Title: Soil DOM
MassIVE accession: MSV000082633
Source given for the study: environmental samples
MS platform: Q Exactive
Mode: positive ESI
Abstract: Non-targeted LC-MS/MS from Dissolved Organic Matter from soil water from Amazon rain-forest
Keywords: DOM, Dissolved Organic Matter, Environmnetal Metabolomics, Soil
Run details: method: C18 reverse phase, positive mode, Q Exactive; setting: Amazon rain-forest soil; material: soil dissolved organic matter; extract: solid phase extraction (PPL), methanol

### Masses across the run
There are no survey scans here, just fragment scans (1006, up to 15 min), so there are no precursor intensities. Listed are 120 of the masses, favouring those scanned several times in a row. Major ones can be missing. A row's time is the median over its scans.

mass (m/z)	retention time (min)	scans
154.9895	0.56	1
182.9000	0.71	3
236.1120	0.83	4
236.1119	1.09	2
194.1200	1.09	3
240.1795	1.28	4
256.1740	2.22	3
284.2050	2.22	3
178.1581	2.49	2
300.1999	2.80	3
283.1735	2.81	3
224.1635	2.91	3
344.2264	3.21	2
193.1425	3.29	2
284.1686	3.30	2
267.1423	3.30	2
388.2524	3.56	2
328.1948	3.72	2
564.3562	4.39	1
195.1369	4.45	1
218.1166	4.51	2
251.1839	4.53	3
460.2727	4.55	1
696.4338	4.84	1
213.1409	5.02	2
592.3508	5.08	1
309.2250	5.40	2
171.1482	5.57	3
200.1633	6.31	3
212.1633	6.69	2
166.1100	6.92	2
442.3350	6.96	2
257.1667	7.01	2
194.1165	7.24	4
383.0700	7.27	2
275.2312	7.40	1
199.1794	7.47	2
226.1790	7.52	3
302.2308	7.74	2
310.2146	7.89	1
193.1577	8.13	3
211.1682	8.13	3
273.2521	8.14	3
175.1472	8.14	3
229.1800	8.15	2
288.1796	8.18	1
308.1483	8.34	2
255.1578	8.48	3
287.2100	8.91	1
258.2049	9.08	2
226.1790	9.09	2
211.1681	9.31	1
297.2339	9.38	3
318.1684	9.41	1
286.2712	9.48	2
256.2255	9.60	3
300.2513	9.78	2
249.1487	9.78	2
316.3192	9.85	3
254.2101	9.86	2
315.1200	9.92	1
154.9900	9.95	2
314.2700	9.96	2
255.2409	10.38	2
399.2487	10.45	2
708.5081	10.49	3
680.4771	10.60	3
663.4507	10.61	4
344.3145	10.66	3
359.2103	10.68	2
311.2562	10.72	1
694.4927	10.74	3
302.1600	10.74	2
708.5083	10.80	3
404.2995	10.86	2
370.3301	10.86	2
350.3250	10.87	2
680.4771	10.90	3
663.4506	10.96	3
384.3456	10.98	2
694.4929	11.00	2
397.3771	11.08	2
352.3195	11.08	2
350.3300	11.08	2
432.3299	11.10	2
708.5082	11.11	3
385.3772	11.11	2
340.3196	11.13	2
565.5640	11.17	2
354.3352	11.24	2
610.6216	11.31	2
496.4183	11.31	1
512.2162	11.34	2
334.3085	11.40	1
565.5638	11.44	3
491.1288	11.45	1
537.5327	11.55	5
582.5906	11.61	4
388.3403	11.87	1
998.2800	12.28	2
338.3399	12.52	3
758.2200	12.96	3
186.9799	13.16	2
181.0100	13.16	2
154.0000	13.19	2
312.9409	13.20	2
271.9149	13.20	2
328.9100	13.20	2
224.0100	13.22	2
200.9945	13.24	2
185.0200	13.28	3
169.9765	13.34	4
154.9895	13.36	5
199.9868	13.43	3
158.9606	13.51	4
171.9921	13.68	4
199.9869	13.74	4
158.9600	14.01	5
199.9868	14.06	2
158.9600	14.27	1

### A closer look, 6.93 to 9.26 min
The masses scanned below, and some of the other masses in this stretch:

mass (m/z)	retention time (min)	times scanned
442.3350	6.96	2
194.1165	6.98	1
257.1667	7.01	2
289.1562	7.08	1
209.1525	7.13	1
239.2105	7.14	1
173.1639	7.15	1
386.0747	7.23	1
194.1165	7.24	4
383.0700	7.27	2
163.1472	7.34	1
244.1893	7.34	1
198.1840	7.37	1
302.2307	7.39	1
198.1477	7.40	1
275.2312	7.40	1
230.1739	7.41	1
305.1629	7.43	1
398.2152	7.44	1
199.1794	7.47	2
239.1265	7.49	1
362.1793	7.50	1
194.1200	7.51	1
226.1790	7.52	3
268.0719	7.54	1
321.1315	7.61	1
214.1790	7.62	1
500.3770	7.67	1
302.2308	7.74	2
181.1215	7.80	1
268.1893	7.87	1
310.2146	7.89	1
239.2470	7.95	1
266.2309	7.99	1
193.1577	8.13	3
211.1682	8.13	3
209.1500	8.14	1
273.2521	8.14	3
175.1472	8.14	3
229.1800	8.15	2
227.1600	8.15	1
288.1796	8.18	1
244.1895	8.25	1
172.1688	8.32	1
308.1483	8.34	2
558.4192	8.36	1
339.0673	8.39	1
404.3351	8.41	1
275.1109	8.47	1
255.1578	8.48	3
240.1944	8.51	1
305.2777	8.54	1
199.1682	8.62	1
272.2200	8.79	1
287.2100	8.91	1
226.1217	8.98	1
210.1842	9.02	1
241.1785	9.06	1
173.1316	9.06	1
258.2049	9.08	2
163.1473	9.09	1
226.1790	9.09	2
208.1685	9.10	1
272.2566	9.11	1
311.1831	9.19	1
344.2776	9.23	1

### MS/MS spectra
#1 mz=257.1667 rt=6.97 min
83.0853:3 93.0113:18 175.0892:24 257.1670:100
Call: Ion C13H25N2OS+, likely [M+H]+ of C13H24N2OS; structure open. (p = 0.98).
Assigned peaks: 83.0853 = C6H11+; 175.0892 = C7H15N2OS+ loss of C6H10; 257.1670 = C13H25N2OS+ (precursor)

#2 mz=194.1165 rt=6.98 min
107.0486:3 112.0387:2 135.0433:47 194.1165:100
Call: The ion is C11H16NO2+. (p = 0.99).
Assigned peaks: 107.0486 = C7H7O+ loss of C4H9NO; 112.0387 = C5H6NO2+ loss of C6H10; 135.0433 = C8H7O2+ loss of C3H9N; 194.1165 = C11H16NO2+ (precursor)

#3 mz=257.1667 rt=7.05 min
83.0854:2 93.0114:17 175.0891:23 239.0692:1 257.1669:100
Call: Ion C13H25N2OS+, likely [M+H]+ of C13H24N2OS; structure open. (p = 0.98).
Assigned peaks: 83.0854 = C6H11+; 175.0891 = C7H15N2OS+ loss of C6H10; 257.1669 = C13H25N2OS+ (precursor)

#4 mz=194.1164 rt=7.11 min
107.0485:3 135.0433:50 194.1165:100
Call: The ion is C11H16NO2+. (p = 0.99).
Assigned peaks: 107.0485 = C7H7O+ loss of C4H9NO; 135.0433 = C8H7O2+ loss of C3H9N; 194.1165 = C11H16NO2+ (precursor)

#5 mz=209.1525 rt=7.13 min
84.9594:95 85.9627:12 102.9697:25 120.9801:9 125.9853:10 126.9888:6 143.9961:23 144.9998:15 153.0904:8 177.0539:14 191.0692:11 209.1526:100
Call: Best ion formula, uncertain: C13H21O2+. This ion alone may not settle the call. Much of the strong signal is not assigned to this ion.

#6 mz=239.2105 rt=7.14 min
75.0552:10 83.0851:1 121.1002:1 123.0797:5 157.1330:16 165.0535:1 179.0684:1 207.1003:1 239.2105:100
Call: Ion C14H27N2O+, likely [M+H]+ of C14H26N2O; structure open. (p = 0.93).
Assigned peaks: 75.0552 = C2H7N2O+; 83.0851 = C6H11+; 121.1002 = C9H13+; 123.0797 = C8H11O+; 157.1330 = C8H17N2O+ loss of C6H10; 239.2105 = C14H27N2O+ (precursor)

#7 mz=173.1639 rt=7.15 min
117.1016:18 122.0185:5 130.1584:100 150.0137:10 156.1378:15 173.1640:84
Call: Ion C9H21N2O+, likely [M+H]+ of C9H20N2O; structure open. (p = 0.99). Class: Organic carbonic acids and derivatives.
Structure candidates for C9H20N2O [M+H]+, most likely first: 1,1-dibutylurea, CCCCN(CCCC)C(N)=O 0.46; other 0.54
Assigned peaks: 117.1016 = C5H13N2O+ loss of C4H8; 130.1584 = C8H20N+ loss of HNCO; 156.1378 = C9H18NO+ loss of NH3; 173.1640 = C9H21N2O+ (precursor)

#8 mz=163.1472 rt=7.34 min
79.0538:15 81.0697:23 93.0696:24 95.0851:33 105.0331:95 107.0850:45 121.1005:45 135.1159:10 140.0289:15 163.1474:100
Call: The ion is C12H19+. May be an in-source fragment. (p = 0.99).
Assigned peaks: 79.0538 = C6H7+ loss of C6H12; 81.0697 = C6H9+ loss of C6H10; 93.0696 = C7H9+ loss of C5H10; 95.0851 = C7H11+ loss of C5H8; 107.0850 = C8H11+ loss of C4H8; 121.1005 = C9H13+ loss of C3H6; 135.1159 = C10H15+ loss of C2H4; 163.1474 = C12H19+ (precursor)

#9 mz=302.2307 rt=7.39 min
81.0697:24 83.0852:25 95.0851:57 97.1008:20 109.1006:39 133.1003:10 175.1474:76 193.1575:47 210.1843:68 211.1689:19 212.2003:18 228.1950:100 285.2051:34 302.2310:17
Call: The ion is C16H32NO4+. (p = 0.93).
Assigned peaks: 81.0697 = C6H9+; 83.0852 = C6H11+; 95.0851 = C7H11+; 97.1008 = C7H13+; 109.1006 = C8H13+; 133.1003 = C10H13+; 175.1474 = C13H19+; 193.1575 = C13H21O+; 210.1843 = C13H24NO+ loss of C3H8O3; 211.1689 = C13H23O2+ loss of C3H9NO2; 212.2003 = C13H26NO+ loss of C3H6O3; 228.1950 = C13H26NO2+ loss of C3H6O2; 285.2051 = C16H29O4+ loss of NH3; 302.2310 = C16H32NO4+ (precursor)

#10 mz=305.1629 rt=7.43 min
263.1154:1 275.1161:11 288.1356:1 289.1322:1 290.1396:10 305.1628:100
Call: Ion C20H21N2O+, likely [M+H]+ of C20H20N2O; structure open. (p = 0.77).
Structure candidates for C20H20N2O [M+H]+, most likely first: Cc1coc2c3ccc4c(c3c3[nH]cnc3c12)CCCC4(C)C 0.12; other 0.88
Assigned peaks: 275.1161 = C18H15N2O+ loss of C2H6; 289.1322 = C19H17N2O+ loss of CH4; 290.1396 = C19H18N2O+•; 305.1628 = C20H21N2O+ (precursor)

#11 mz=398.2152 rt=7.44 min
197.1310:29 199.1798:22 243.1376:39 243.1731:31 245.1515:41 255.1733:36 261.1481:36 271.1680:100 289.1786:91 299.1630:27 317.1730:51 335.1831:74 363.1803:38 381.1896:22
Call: Ion C20H32NO7+, likely [M+NH4]+ of C20H28O7; structure open. (p = 0.99).
Assigned peaks: 197.1310 = C15H17+; 243.1731 = C17H23O+; 245.1515 = C16H21O2+; 255.1733 = C18H23O+; 261.1481 = C16H21O3+; 271.1680 = C18H23O2+; 289.1786 = C18H25O3+; 299.1630 = C19H23O3+; 317.1730 = C19H25O4+; 335.1831 = C19H27O5+ loss of CH5NO2; 381.1896 = C20H29O7+ loss of NH3

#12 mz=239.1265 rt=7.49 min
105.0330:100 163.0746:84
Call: Ion C13H19O4+, likely [M+H]+ of C13H18O4; structure open. (p = 0.98). Class: Benzene and substituted derivatives.
Assigned peaks: 105.0330 = C7H5O+; 163.0746 = C10H11O2+ loss of C3H8O2

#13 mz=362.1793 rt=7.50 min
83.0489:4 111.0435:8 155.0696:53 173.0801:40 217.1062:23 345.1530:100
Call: [M+NH4]+ of C16H24O8; best candidate, uncertain: 1,4,11,14-tetraoxacycloicosane-5,10,15,20-tetrone, O=C1CCCCC(=O)OCCOC(=O)CCCCC(=O)OCCO1. (p = 0.54). Class: Carboxylic acids and derivatives.
Structure candidates for C16H24O8 [M+NH4]+, most likely first: 1,4,11,14-tetraoxacycloicosane-5,10,15,20-tetrone, O=C1CCCCC(=O)OCCOC(=O)CCCCC(=O)OCCO1 0.54; 1,6,11,16-tetraoxacycloicosane-2,5,12,15-tetrone, O=C1CCC(=O)OCCCCOC(=O)CCC(=O)OCCCCO1 0.03; other 0.43
Assigned peaks: 83.0489 = C5H7O+; 111.0435 = C6H7O2+; 155.0696 = C8H11O3+; 173.0801 = C8H13O4+; 217.1062 = C10H17O5+; 345.1530 = C16H25O8+ loss of NH3

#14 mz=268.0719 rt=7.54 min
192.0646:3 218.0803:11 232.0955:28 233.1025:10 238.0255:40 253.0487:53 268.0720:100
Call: Likely calcium adduct ion: CaC10H16N2O4+. (p = 0.77)

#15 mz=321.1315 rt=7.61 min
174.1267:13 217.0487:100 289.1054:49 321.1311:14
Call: Ion C17H21O6+, likely [M+H]+ of C17H20O6; structure open. (p = 0.94).
Assigned peaks: 217.0487 = C12H9O4+; 289.1054 = C16H17O5+ loss of CH4O; 321.1311 = C17H21O6+ (precursor)

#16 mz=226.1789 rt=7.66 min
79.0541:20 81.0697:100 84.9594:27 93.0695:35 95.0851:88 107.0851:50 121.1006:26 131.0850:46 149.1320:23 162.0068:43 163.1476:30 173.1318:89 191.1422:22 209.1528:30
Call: The ion is C13H24NO2+. (p = 0.94).
Assigned peaks: 79.0541 = C6H7+; 81.0697 = C6H9+; 93.0695 = C7H9+; 95.0851 = C7H11+; 107.0851 = C8H11+; 121.1006 = C9H13+; 131.0850 = C10H11+; 149.1320 = C11H17+ loss of C2H7NO2; 163.1476 = C12H19+ loss of CH5NO2; 173.1318 = C13H17+ loss of 2 H2O + NH3; 191.1422 = C13H19O+ loss of H2O + NH3; 209.1528 = C13H21O2+ loss of NH3

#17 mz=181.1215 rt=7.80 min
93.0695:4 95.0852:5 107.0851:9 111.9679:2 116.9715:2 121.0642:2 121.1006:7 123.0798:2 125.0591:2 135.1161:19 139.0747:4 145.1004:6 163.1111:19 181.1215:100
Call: [M+H]+ of Dihydroactinidiolide (C11H16O2); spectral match. CC1(C)CCCC2(C)OC(=O)C=C12. (Benzofurans).
Assigned peaks: 93.0695 = C7H9+ loss of C4H8O2; 95.0852 = C7H11+ loss of C4H6O2; 107.0851 = C8H11+ loss of C3H6O2; 121.1006 = C9H13+ loss of C2H4O2; 123.0798 = C8H11O+ loss of C3H6O; 125.0591 = C7H9O2+ loss of C4H8; 135.1161 = C10H15+ loss of CH2O2; 139.0747 = C8H11O2+ loss of C3H6; 145.1004 = C11H13+ loss of 2 H2O; 163.1111 = C11H15O+ loss of H2O; 181.1215 = C11H17O2+ (precursor)

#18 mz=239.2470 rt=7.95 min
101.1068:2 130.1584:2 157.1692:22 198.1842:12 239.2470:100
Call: Ion C15H31N2+, likely [M+H]+ of C15H30N2; structure open. (p = 0.87).
Structure candidates for C15H30N2 [M+H]+, most likely first: 1-cyclohexyl-4-pentylpiperazine, CCCCCN1CCN(C2CCCCC2)CC1 0.14; other 0.86
Assigned peaks: 101.1068 = C5H13N2+; 130.1584 = C8H20N+; 157.1692 = C9H21N2+ loss of C6H10; 239.2470 = C15H31N2+ (precursor)

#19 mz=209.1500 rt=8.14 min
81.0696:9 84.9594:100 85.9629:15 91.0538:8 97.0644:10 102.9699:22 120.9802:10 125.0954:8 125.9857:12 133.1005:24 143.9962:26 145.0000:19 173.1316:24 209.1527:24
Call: Best ion formula, uncertain: C13H21O2+. Much of the strong signal is not assigned to this ion.

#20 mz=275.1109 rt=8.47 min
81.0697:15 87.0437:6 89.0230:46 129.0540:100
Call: Best ion formula, uncertain: C12H19O7+. This ion alone may not settle the call. (p = 0.63).
Assigned peaks: 81.0697 = C6H9+; 87.0437 = C4H7O2+; 89.0230 = C3H5O3+; 129.0540 = C6H9O3+

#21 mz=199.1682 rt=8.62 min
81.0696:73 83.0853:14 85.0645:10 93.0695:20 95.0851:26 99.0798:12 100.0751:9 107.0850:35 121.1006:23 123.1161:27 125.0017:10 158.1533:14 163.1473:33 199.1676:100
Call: The ion is C12H23O2+. (p = 1.00).
Assigned peaks: 81.0696 = C6H9+; 83.0853 = C6H11+; 85.0645 = C5H9O+; 93.0695 = C7H9+; 95.0851 = C7H11+; 99.0798 = C6H11O+; 107.0850 = C8H11+; 121.1006 = C9H13+; 123.1161 = C9H15+ loss of C3H8O2; 163.1473 = C12H19+ loss of 2 H2O; 199.1676 = C12H23O2+ (precursor)

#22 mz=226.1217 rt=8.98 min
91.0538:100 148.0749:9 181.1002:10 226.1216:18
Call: The ion is C15H16NO+. (p = 1.00).
Assigned peaks: 91.0538 = C7H7+; 148.0749 = C9H10NO+ loss of C6H6; 181.1002 = C14H13+ loss of CH3NO; 226.1216 = C15H16NO+ (precursor)

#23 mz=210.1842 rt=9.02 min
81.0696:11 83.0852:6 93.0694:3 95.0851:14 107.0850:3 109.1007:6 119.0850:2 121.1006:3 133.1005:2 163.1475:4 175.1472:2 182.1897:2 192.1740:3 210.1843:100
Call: The ion is C13H24NO+. (p = 1.00).
Assigned peaks: 81.0696 = C6H9+; 83.0852 = C6H11+; 93.0694 = C7H9+; 95.0851 = C7H11+; 107.0850 = C8H11+; 109.1007 = C8H13+; 121.1006 = C9H13+ loss of C4H11NO; 133.1005 = C10H13+; 163.1475 = C12H19+ loss of CH5NO; 175.1472 = C13H19+ loss of H2O + NH3; 182.1897 = C12H24N+ loss of CO; 192.1740 = C13H22N+ loss of H2O; 210.1843 = C13H24NO+ (precursor)

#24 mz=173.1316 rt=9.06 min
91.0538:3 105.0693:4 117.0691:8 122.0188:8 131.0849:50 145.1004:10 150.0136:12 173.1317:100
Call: The ion is C13H17+. (p = 0.95).
Structure candidates for C13H18O [M+H-H2O]+, most likely first: 1,4,4-trimethyl-2,3-dihydronaphthalen-1-ol, CC1(C)CCC(C)(O)c2ccccc21 0.04; 2-(5,6,7,8-tetrahydronaphthalen-2-yl)propan-2-ol, CC(C)(O)c1ccc2c(c1)CCCC2 0.04; 2-(5,6,7,8-tetrahydronaphthalen-1-yl)propan-2-ol, CC(C)(O)c1cccc2c1CCCC2 0.03; other 0.89
Assigned peaks: 91.0538 = C7H7+ loss of C6H10; 105.0693 = C8H9+ loss of C5H8; 117.0691 = C9H9+ loss of C4H8; 131.0849 = C10H11+ loss of C3H6; 145.1004 = C11H13+ loss of C2H4; 173.1317 = C13H17+ (precursor)

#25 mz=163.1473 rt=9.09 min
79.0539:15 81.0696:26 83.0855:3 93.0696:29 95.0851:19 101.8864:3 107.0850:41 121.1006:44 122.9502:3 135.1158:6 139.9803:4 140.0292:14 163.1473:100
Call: The ion is C12H19+. May be an in-source fragment. (p = 1.00).
Assigned peaks: 79.0539 = C6H7+ loss of C6H12; 81.0696 = C6H9+ loss of C6H10; 83.0855 = C6H11+ loss of C6H8; 93.0696 = C7H9+ loss of C5H10; 95.0851 = C7H11+ loss of C5H8; 107.0850 = C8H11+ loss of C4H8; 121.1006 = C9H13+ loss of C3H6; 135.1158 = C10H15+ loss of C2H4; 163.1473 = C12H19+ (precursor)

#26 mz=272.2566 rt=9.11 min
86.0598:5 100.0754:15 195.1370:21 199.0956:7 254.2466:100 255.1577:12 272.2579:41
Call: Ion C16H34NO2+, likely [M+H]+ of C16H33NO2; structure open. (p = 0.78).
Structure candidates for C16H33NO2 [M+H]+, most likely first: CCCCCCCCCCCCN1CCOC(O)C1 (in silico) 0.11; other 0.89
Assigned peaks: 86.0598 = C4H8NO+; 100.0754 = C5H10NO+; 254.2466 = C16H32NO+ loss of H2O; 272.2579 = C16H34NO2+ (precursor)

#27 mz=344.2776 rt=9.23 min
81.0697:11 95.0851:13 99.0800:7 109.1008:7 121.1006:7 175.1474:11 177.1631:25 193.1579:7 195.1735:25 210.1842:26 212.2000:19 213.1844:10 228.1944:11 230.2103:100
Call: The ion is C19H38NO4+. (p = 0.96).
Assigned peaks: 81.0697 = C6H9+; 95.0851 = C7H11+; 99.0800 = C6H11O+; 109.1008 = C8H13+; 121.1006 = C9H13+; 175.1474 = C13H19+; 177.1631 = C13H21+; 195.1735 = C13H23O+; 210.1842 = C13H24NO+; 212.2000 = C13H26NO+; 213.1844 = C13H25O2+; 228.1944 = C13H26NO2+; 230.2103 = C13H28NO2+

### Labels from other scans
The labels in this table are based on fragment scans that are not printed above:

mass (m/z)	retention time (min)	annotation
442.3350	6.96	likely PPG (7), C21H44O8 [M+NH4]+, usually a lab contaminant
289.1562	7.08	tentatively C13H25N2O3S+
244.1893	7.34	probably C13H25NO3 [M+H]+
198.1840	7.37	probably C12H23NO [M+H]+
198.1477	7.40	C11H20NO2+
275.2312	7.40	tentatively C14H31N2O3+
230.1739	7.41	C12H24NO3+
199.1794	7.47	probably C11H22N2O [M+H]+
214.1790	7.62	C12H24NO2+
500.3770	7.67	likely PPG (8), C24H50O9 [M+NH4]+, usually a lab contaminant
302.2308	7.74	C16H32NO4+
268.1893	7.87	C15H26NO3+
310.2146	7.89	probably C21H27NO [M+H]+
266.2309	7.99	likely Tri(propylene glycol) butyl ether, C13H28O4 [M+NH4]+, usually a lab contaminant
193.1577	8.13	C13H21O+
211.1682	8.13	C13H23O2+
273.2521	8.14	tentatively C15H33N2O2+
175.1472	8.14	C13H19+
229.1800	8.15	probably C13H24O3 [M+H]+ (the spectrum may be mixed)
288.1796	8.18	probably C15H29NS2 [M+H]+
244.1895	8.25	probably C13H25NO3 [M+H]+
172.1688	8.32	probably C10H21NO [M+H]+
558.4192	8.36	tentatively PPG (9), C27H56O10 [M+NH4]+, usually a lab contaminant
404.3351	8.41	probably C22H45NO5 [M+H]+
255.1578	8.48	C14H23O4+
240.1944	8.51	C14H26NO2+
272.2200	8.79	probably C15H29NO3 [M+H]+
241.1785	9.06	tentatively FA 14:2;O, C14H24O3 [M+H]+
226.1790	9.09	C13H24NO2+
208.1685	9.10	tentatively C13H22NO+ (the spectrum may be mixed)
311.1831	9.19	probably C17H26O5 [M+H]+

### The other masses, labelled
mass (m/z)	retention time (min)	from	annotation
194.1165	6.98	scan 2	C11H16NO2+
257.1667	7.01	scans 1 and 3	probably C13H24N2OS [M+H]+
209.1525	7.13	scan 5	tentatively C13H21O2+ (the spectrum may be mixed)
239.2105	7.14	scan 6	probably C14H26N2O [M+H]+
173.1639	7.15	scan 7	probably C9H20N2O [M+H]+
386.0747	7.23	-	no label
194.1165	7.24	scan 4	C11H16NO2+
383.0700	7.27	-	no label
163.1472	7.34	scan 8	C12H19+
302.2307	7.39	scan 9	C16H32NO4+
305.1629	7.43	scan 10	probably C20H20N2O [M+H]+
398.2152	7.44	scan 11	probably C20H28O7 [M+NH4]+
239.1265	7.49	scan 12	probably C13H18O4 [M+H]+
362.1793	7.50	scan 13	tentatively 1,4,11,14-tetraoxacycloicosane-5,10,15,20-tetrone, C16H24O8 [M+NH4]+, usually a lab contaminant
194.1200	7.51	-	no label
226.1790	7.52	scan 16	C13H24NO2+
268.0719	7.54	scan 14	probably a calcium adduct ion
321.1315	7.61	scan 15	probably C17H20O6 [M+H]+
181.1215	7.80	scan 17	putatively Dihydroactinidiolide, C11H16O2 [M+H]+
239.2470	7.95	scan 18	probably C15H30N2 [M+H]+
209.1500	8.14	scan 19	tentatively C13H21O2+ (the spectrum may be mixed)
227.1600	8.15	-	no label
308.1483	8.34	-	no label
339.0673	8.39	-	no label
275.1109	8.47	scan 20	tentatively C12H19O7+
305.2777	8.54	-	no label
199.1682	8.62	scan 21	C12H23O2+
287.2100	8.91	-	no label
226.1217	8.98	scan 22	C15H16NO+
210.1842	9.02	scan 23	C13H24NO+
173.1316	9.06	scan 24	C13H17+
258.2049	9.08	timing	probably [M+NH4]+ of the molecule that gives 241.1785 (tentatively FA 14:2;O)
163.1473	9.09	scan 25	C12H19+
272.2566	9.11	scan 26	probably C16H33NO2 [M+H]+
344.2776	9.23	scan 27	C19H38NO4+

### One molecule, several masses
- At 9.06 min, 2 masses probably come from one molecule, tentatively FA 14:2;O (C14H24O3): 241.1785 [M+H]+ and 258.2049 [M+NH4]+.